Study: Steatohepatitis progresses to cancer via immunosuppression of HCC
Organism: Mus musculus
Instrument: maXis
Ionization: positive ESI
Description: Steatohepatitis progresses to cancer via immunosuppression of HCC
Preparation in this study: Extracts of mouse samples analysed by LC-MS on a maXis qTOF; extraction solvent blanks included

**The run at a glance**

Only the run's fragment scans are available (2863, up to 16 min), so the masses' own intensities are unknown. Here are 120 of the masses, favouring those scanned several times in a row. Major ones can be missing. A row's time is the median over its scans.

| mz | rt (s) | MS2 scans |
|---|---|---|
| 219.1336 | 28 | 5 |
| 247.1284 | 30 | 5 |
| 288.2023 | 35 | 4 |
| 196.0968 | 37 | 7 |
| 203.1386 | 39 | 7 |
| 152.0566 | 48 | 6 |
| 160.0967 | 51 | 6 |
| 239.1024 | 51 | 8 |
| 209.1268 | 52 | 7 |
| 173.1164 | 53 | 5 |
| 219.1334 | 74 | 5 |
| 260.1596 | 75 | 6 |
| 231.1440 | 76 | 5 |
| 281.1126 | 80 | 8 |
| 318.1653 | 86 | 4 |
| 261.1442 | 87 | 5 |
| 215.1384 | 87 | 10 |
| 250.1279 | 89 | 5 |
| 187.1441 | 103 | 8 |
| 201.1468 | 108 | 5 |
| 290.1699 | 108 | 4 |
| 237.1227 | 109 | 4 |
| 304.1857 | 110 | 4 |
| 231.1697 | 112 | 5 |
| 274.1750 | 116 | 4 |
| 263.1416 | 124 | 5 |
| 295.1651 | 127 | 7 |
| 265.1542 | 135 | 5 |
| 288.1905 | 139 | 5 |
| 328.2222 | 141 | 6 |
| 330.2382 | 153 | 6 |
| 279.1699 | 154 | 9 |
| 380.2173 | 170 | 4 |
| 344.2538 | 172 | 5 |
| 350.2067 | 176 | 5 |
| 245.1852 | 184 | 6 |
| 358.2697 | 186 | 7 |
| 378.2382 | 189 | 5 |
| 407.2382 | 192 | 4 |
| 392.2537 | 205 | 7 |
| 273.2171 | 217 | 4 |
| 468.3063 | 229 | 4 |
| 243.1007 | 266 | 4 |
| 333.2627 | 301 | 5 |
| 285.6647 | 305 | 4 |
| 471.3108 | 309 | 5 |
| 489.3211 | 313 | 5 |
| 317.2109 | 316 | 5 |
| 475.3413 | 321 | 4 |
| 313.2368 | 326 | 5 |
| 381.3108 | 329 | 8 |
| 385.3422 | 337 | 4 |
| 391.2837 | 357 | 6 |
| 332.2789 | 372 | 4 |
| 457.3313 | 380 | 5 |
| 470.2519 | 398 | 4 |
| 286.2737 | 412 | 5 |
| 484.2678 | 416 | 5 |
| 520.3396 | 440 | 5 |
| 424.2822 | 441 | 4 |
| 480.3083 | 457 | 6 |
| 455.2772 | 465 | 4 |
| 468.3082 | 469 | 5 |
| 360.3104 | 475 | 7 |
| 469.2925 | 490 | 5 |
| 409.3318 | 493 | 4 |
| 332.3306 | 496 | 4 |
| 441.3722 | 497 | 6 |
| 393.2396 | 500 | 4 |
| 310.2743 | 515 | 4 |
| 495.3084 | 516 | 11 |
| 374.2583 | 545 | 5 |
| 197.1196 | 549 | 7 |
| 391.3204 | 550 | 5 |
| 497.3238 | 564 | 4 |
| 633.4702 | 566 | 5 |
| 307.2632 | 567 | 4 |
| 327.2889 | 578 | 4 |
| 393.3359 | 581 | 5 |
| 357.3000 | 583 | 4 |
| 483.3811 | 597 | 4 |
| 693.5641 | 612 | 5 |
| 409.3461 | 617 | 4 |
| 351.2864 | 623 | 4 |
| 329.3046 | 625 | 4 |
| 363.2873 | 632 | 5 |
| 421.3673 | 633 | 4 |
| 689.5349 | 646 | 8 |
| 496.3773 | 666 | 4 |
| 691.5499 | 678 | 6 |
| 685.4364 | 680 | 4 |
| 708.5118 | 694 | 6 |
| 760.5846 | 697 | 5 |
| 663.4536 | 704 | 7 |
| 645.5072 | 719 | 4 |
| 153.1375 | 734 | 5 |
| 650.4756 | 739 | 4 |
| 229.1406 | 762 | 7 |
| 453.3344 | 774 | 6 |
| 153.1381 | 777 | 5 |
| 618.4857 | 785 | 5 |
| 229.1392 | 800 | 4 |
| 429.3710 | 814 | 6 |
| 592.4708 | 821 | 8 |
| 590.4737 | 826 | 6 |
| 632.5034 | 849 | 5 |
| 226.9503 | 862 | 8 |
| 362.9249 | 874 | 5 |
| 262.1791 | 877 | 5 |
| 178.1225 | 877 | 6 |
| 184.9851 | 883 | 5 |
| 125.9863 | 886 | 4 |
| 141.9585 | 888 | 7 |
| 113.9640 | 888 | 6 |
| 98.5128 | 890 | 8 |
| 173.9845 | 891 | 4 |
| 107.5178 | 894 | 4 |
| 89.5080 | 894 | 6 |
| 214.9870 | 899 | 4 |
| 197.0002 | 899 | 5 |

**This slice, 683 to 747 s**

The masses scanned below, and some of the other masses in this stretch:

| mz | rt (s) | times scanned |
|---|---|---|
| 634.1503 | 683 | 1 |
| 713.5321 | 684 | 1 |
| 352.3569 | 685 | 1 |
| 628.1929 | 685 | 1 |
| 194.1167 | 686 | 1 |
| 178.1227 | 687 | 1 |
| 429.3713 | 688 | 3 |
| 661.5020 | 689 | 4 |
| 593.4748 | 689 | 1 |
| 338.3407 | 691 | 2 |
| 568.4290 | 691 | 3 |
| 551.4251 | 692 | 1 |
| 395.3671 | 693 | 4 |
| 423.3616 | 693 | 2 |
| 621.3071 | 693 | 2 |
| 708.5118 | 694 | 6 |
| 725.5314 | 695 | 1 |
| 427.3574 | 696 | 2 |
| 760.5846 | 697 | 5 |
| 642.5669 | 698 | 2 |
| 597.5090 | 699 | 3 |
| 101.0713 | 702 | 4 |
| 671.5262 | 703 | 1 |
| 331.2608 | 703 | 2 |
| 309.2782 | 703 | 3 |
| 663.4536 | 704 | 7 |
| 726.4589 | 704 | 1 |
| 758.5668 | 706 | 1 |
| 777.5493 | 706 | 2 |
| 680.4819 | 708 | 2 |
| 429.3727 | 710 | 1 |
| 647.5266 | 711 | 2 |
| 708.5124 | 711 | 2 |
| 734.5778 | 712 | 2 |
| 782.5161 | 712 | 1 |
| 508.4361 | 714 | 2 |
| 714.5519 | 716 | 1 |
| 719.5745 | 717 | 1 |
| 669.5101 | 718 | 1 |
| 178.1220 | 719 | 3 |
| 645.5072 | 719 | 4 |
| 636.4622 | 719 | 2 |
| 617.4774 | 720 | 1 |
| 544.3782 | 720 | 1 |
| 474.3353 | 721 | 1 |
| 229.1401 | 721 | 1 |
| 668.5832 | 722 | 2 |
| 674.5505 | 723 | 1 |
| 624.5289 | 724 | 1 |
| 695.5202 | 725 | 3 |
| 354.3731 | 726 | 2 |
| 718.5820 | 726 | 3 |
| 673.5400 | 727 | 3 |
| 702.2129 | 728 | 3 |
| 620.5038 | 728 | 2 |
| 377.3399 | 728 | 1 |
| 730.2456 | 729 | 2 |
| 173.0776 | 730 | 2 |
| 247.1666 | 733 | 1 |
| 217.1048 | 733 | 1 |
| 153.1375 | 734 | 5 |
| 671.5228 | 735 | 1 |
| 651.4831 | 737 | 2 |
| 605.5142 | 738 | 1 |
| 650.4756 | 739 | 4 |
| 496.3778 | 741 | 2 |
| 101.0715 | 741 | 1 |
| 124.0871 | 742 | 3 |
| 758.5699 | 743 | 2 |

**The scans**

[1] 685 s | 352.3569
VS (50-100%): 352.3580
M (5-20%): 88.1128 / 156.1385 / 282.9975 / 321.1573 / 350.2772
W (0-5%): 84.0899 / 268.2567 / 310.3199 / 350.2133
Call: Tentative composition C23H46NO+.

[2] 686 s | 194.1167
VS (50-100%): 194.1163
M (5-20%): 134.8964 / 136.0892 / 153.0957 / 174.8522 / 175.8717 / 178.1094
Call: Tentative composition C11H16NO2+. This scan alone may not settle the call.

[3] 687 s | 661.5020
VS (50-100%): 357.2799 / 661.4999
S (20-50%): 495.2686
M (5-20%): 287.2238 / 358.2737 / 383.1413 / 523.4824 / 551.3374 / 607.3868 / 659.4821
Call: Unknown.

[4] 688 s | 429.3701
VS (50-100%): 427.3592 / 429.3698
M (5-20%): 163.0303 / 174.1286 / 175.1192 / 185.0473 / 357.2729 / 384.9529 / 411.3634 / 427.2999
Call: Ion formula C29H49O2+; adduct and structure open. This scan alone may not settle the call.

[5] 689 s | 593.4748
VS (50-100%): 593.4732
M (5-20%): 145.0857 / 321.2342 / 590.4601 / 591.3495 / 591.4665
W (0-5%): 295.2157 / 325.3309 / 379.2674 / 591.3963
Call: Tentative composition C36H65O6+. This scan alone may not settle the call.

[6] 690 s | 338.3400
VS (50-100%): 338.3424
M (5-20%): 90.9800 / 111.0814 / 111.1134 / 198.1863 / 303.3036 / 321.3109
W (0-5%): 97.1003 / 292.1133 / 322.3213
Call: Ion formula C22H44NO+; adduct and structure open. This scan alone may not settle the call.

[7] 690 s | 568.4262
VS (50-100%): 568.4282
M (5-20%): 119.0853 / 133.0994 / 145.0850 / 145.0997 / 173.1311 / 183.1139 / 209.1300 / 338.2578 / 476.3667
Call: Small ions: 119.0853 C9H11+.

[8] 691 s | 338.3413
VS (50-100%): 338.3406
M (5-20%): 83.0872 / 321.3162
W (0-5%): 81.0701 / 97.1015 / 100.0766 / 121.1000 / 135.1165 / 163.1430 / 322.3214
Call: Ion formula C22H44NO+; adduct and structure open. This scan alone may not settle the call.

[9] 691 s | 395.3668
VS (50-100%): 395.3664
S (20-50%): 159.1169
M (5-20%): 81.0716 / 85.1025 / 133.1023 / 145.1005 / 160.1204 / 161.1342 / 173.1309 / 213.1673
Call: Tentative composition C29H47+. This scan alone may not settle the call.

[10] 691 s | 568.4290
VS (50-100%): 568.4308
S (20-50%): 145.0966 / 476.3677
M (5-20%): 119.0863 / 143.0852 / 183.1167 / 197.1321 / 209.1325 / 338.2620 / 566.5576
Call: Small ions: 145.0966 C6H13N2O2+, 143.0852 C11H11+.

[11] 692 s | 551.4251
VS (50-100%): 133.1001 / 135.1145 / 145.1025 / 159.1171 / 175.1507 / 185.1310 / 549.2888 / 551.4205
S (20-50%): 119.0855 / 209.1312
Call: Tentative composition C40H55O+. This scan alone may not settle the call.

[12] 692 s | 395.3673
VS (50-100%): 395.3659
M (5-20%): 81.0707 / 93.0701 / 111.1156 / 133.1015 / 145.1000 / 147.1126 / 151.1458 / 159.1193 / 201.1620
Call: Tentative composition C29H47+.

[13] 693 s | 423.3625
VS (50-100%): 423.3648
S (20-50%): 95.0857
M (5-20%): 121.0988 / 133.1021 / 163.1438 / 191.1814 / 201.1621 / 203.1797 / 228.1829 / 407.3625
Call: Small ions: 163.1438 C7H19N2O2+, 95.0857 C7H11+.

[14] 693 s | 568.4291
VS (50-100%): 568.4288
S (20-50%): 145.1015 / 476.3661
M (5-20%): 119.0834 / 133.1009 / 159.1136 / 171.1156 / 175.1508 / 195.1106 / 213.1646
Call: Small ions: 145.1015 C11H13+, 133.1009 C10H13+.

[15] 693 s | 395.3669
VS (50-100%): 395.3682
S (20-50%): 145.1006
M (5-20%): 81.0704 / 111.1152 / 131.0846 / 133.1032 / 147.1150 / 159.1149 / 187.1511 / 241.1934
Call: Tentative composition C29H47+.

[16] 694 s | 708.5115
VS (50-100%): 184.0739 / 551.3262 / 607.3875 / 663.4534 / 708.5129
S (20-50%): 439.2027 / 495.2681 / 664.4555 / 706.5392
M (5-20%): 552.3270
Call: Neutral losses: C2H7N to 663.4534.

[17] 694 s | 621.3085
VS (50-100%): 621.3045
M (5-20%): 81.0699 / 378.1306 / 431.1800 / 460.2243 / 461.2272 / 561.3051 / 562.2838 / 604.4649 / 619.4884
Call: Tentative composition C37H41N4O5+. This scan alone may not settle the call.

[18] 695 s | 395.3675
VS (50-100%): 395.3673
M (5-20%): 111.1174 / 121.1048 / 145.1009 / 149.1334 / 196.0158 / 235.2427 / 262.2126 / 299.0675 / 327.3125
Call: Tentative composition C29H47+. This scan alone may not settle the call.

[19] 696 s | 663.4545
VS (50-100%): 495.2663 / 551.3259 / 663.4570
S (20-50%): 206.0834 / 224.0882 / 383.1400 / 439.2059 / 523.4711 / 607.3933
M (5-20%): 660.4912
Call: Neutral losses: C4H8 to 607.3933. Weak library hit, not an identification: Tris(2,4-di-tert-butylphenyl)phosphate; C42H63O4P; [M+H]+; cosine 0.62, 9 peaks.

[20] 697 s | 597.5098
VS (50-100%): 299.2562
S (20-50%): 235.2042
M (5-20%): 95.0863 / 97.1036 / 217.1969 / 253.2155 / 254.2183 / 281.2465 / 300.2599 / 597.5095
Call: Tentative composition C36H69O6+.
Peak formulas, by exact mass: m/z 95.0863 C7H11+; m/z 235.2042 C16H27O+; m/z 253.2155 C16H29O2+; m/z 281.2465 C18H33O2+; m/z 299.2562 C18H35O3+; m/z 597.5095 C36H69O6+ precursor

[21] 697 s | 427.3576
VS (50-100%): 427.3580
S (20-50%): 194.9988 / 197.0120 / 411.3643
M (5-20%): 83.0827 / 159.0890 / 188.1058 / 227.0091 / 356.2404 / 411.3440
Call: Tentative composition C29H47O2+. This scan alone may not settle the call. Much of the strong signal is not assigned to this ion.

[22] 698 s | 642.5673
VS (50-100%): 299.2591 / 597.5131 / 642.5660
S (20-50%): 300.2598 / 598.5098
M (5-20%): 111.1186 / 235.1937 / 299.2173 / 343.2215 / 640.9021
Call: Tentative composition C38H76NO6+. This scan alone may not settle the call.

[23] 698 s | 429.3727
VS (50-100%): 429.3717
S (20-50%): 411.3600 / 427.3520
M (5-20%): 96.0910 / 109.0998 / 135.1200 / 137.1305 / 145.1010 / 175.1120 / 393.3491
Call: Ion formula C29H49O2+; adduct and structure open.

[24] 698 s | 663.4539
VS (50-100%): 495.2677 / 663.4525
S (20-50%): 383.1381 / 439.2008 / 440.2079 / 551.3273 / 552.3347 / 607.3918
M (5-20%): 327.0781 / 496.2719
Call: Ion formula C42H64O4P+; adduct and structure open. Class: Organic phosphoric acids and derivatives.
Peak formulas, by exact mass: m/z 327.0781 C18H16O4P+; m/z 383.1381 C22H24O4P+; m/z 439.2008 C26H32O4P+; m/z 551.3273 C34H48O4P+; m/z 552.3347 C34H49O4P+•; m/z 607.3918 C38H56O4P+ loss of C4H8; m/z 663.4525 C42H64O4P+ precursor

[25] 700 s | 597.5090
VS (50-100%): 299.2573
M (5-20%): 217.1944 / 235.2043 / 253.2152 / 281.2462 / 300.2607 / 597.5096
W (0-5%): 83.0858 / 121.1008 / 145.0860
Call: Tentative composition C36H69O6+.
Peak formulas, by exact mass: m/z 121.1008 C9H13+; m/z 217.1944 C16H25+; m/z 235.2043 C16H27O+; m/z 253.2152 C16H29O2+; m/z 281.2462 C18H33O2+; m/z 299.2573 C18H35O3+; m/z 597.5096 C36H69O6+ precursor

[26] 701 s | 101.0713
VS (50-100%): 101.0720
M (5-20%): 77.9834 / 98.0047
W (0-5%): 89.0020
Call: Tentative composition C4H9N2O+. This scan alone may not settle the call.

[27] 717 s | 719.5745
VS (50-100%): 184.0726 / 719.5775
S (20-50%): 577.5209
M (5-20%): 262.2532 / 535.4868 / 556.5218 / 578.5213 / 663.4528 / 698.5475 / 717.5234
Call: Tentative composition C40H81NO7P+. The selected precursor is its M+1 isotope peak.

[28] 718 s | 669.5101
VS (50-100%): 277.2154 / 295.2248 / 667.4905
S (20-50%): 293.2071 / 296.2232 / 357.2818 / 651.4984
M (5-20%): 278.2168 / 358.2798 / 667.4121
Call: Tentative composition C42H69O6+. This scan alone may not settle the call.

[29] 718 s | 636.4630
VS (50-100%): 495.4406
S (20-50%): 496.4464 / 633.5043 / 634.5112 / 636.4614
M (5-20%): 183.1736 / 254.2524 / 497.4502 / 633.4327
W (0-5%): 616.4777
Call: Ion formula C33H67NO8P+; adduct and structure open. Class: Glycerophospholipids.
Peak formulas, by exact mass: m/z 183.1736 C12H23O+; m/z 495.4406 C31H59O4+; m/z 636.4614 C33H67NO8P+ precursor

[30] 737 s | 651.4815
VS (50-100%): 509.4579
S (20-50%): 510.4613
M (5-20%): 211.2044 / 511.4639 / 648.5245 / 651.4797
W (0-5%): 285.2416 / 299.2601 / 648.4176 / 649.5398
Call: Tentative composition C34H69NO8P+. The selected precursor is its M+1 isotope peak.

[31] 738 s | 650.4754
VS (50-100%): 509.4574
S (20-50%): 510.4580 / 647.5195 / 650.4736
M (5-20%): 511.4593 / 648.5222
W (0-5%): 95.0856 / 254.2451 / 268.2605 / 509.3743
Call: phosphatidylethanolamine; PE 29:0; C34H68NO8P; [M+H]+. Only the total of carbons and double bonds is known.
Peak formulas, by exact mass: m/z 509.4574 C32H61O4+; m/z 650.4736 C34H69NO8P+ precursor

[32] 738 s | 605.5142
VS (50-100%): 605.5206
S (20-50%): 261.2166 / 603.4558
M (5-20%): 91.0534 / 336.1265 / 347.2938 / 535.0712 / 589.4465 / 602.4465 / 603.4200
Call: Small ions: 91.0534 C7H7+.

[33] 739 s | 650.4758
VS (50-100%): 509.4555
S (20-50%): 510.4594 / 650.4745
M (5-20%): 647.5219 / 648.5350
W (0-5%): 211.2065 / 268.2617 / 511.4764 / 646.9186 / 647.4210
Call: PE 29:0, C34H68NO8P, [M+H]+; phosphatidylethanolamine by its class-specific fragments.
Peak formulas, by exact mass: m/z 509.4555 C32H61O4+; m/z 650.4745 C34H69NO8P+ precursor

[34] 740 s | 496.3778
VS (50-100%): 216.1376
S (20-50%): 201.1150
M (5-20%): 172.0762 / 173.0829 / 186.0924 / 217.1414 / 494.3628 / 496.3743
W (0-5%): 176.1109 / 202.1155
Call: C32H50NO3+; most likely C32H49NO3 as [M+H]+. No structure assigned.
Peak formulas, by exact mass: m/z 172.0762 C11H10NO+; m/z 201.1150 C13H15NO+•; m/z 216.1376 C14H18NO+; m/z 496.3743 C32H50NO3+ precursor

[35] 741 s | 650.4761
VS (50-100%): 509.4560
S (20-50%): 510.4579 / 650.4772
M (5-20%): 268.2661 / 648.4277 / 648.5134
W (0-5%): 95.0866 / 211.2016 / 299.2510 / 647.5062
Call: phosphatidylethanolamine; PE 29:0; C34H68NO8P; [M+H]+. Only the total of carbons and double bonds is known.
Peak formulas, by exact mass: m/z 509.4560 C32H61O4+; m/z 650.4772 C34H69NO8P+ precursor

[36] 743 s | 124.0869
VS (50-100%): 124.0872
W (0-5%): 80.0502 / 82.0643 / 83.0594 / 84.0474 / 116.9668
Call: Ion formula C6H10N3+; adduct and structure open.
Peak formulas, by exact mass: m/z 80.0502 C5H6N+ loss of CH4N2; m/z 82.0643 C5H8N+ loss of CH2N2; m/z 83.0594 C4H7N2+ loss of C2H3N; m/z 124.0872 C6H10N3+ precursor

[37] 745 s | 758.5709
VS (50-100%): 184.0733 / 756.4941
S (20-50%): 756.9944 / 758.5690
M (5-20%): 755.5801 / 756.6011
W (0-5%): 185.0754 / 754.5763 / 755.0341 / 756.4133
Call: Lipid: PC 34:2 (C42H80NO8P, [M+H]+).
Peak formulas, by exact mass: m/z 184.0733 C5H15NO4P+; m/z 758.5690 C42H81NO8P+ precursor

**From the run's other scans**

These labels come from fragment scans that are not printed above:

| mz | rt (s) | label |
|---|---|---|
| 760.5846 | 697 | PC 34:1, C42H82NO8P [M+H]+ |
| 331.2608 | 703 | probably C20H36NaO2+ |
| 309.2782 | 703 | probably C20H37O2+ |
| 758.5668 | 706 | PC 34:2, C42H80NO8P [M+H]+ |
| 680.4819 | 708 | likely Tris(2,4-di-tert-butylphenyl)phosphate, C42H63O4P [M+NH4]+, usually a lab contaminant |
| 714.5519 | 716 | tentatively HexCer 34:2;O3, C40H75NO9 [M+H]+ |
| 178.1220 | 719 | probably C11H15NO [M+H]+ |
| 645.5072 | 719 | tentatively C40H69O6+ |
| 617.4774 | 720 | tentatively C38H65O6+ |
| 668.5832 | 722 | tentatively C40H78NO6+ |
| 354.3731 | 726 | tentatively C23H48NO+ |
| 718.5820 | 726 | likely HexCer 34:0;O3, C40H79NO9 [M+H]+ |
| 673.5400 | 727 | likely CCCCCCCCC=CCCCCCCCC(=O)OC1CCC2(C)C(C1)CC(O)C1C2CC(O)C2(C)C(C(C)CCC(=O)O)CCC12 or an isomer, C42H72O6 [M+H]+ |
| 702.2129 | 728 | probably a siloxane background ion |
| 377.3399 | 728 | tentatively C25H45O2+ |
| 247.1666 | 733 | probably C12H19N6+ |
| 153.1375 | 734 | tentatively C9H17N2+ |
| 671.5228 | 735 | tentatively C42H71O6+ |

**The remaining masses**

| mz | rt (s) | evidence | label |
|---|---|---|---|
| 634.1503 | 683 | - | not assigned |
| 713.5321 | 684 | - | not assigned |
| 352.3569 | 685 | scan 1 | tentatively C23H46NO+ |
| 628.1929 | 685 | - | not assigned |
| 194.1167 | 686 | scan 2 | tentatively C11H16NO2+ |
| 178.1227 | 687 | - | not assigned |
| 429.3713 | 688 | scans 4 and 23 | probably C29H49O2+ |
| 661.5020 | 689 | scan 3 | not assigned |
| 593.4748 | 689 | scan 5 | tentatively C36H65O6+ |
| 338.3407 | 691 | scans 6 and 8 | probably C22H44NO+ |
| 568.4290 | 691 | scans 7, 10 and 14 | not assigned |
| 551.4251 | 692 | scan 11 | tentatively C40H55O+ |
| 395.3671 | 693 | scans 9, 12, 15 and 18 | tentatively C29H47+ |
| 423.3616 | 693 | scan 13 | not assigned |
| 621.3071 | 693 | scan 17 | tentatively C37H41N4O5+ |
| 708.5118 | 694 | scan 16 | not assigned |
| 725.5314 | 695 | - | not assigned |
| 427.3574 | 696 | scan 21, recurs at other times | tentatively C29H47O2+ (the spectrum may be mixed) (perhaps background, or a peak's tail) |
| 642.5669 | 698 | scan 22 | tentatively C38H76NO6+ |
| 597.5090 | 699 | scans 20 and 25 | tentatively C36H69O6+ |
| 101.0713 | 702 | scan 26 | tentatively C4H9N2O+ |
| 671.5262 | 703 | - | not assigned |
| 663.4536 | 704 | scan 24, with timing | probably [M+H]+ of the molecule that gives 680.4819 (likely Tris(2,4-di-tert-butylphenyl)phosphate), usually a lab contaminant |
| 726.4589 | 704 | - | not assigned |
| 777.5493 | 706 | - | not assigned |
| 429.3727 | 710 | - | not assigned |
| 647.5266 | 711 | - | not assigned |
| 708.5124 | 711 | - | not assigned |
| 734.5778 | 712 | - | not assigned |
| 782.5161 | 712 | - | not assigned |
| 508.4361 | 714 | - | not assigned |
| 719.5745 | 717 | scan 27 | perhaps an isotope peak of C40H81NO7P+ |
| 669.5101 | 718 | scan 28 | tentatively C42H69O6+ |
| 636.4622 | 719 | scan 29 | C33H67NO8P+ |
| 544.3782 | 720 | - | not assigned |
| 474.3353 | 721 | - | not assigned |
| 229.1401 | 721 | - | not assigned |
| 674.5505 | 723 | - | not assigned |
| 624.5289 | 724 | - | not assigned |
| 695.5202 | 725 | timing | probably [M+Na]+ of the molecule that gives 673.5400 (C42H72O6) |
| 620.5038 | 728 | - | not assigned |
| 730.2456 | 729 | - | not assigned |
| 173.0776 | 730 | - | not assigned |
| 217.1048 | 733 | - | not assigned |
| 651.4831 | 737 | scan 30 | perhaps an isotope peak of C34H69NO8P+ |
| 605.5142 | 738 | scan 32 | not assigned |
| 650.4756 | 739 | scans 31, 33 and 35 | PE 29:0, C34H68NO8P [M+H]+ |
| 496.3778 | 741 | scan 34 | probably C32H49NO3 [M+H]+ |
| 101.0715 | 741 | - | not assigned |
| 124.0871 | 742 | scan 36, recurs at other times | C6H10N3+ (perhaps background, or a peak's tail) |
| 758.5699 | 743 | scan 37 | PC 34:2, C42H80NO8P [M+H]+ |

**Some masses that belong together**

- At 708 s, 2 masses probably come from one molecule, likely Tris(2,4-di-tert-butylphenyl)phosphate (C42H63O4P), usually a lab contaminant: 680.4819 [M+NH4]+ and 663.4536 [M+H]+.
- At 727 s, 2 masses probably come from one molecule, likely CCCCCCCCC=CCCCCCCCC(=O)OC1CCC2(C)C(C1)CC(O)C1C2CC(O)C2(C)C(C(C)CCC(=O)O)CCC12 or an isomer (C42H72O6): 673.5400 [M+H]+ and 695.5202 [M+Na]+.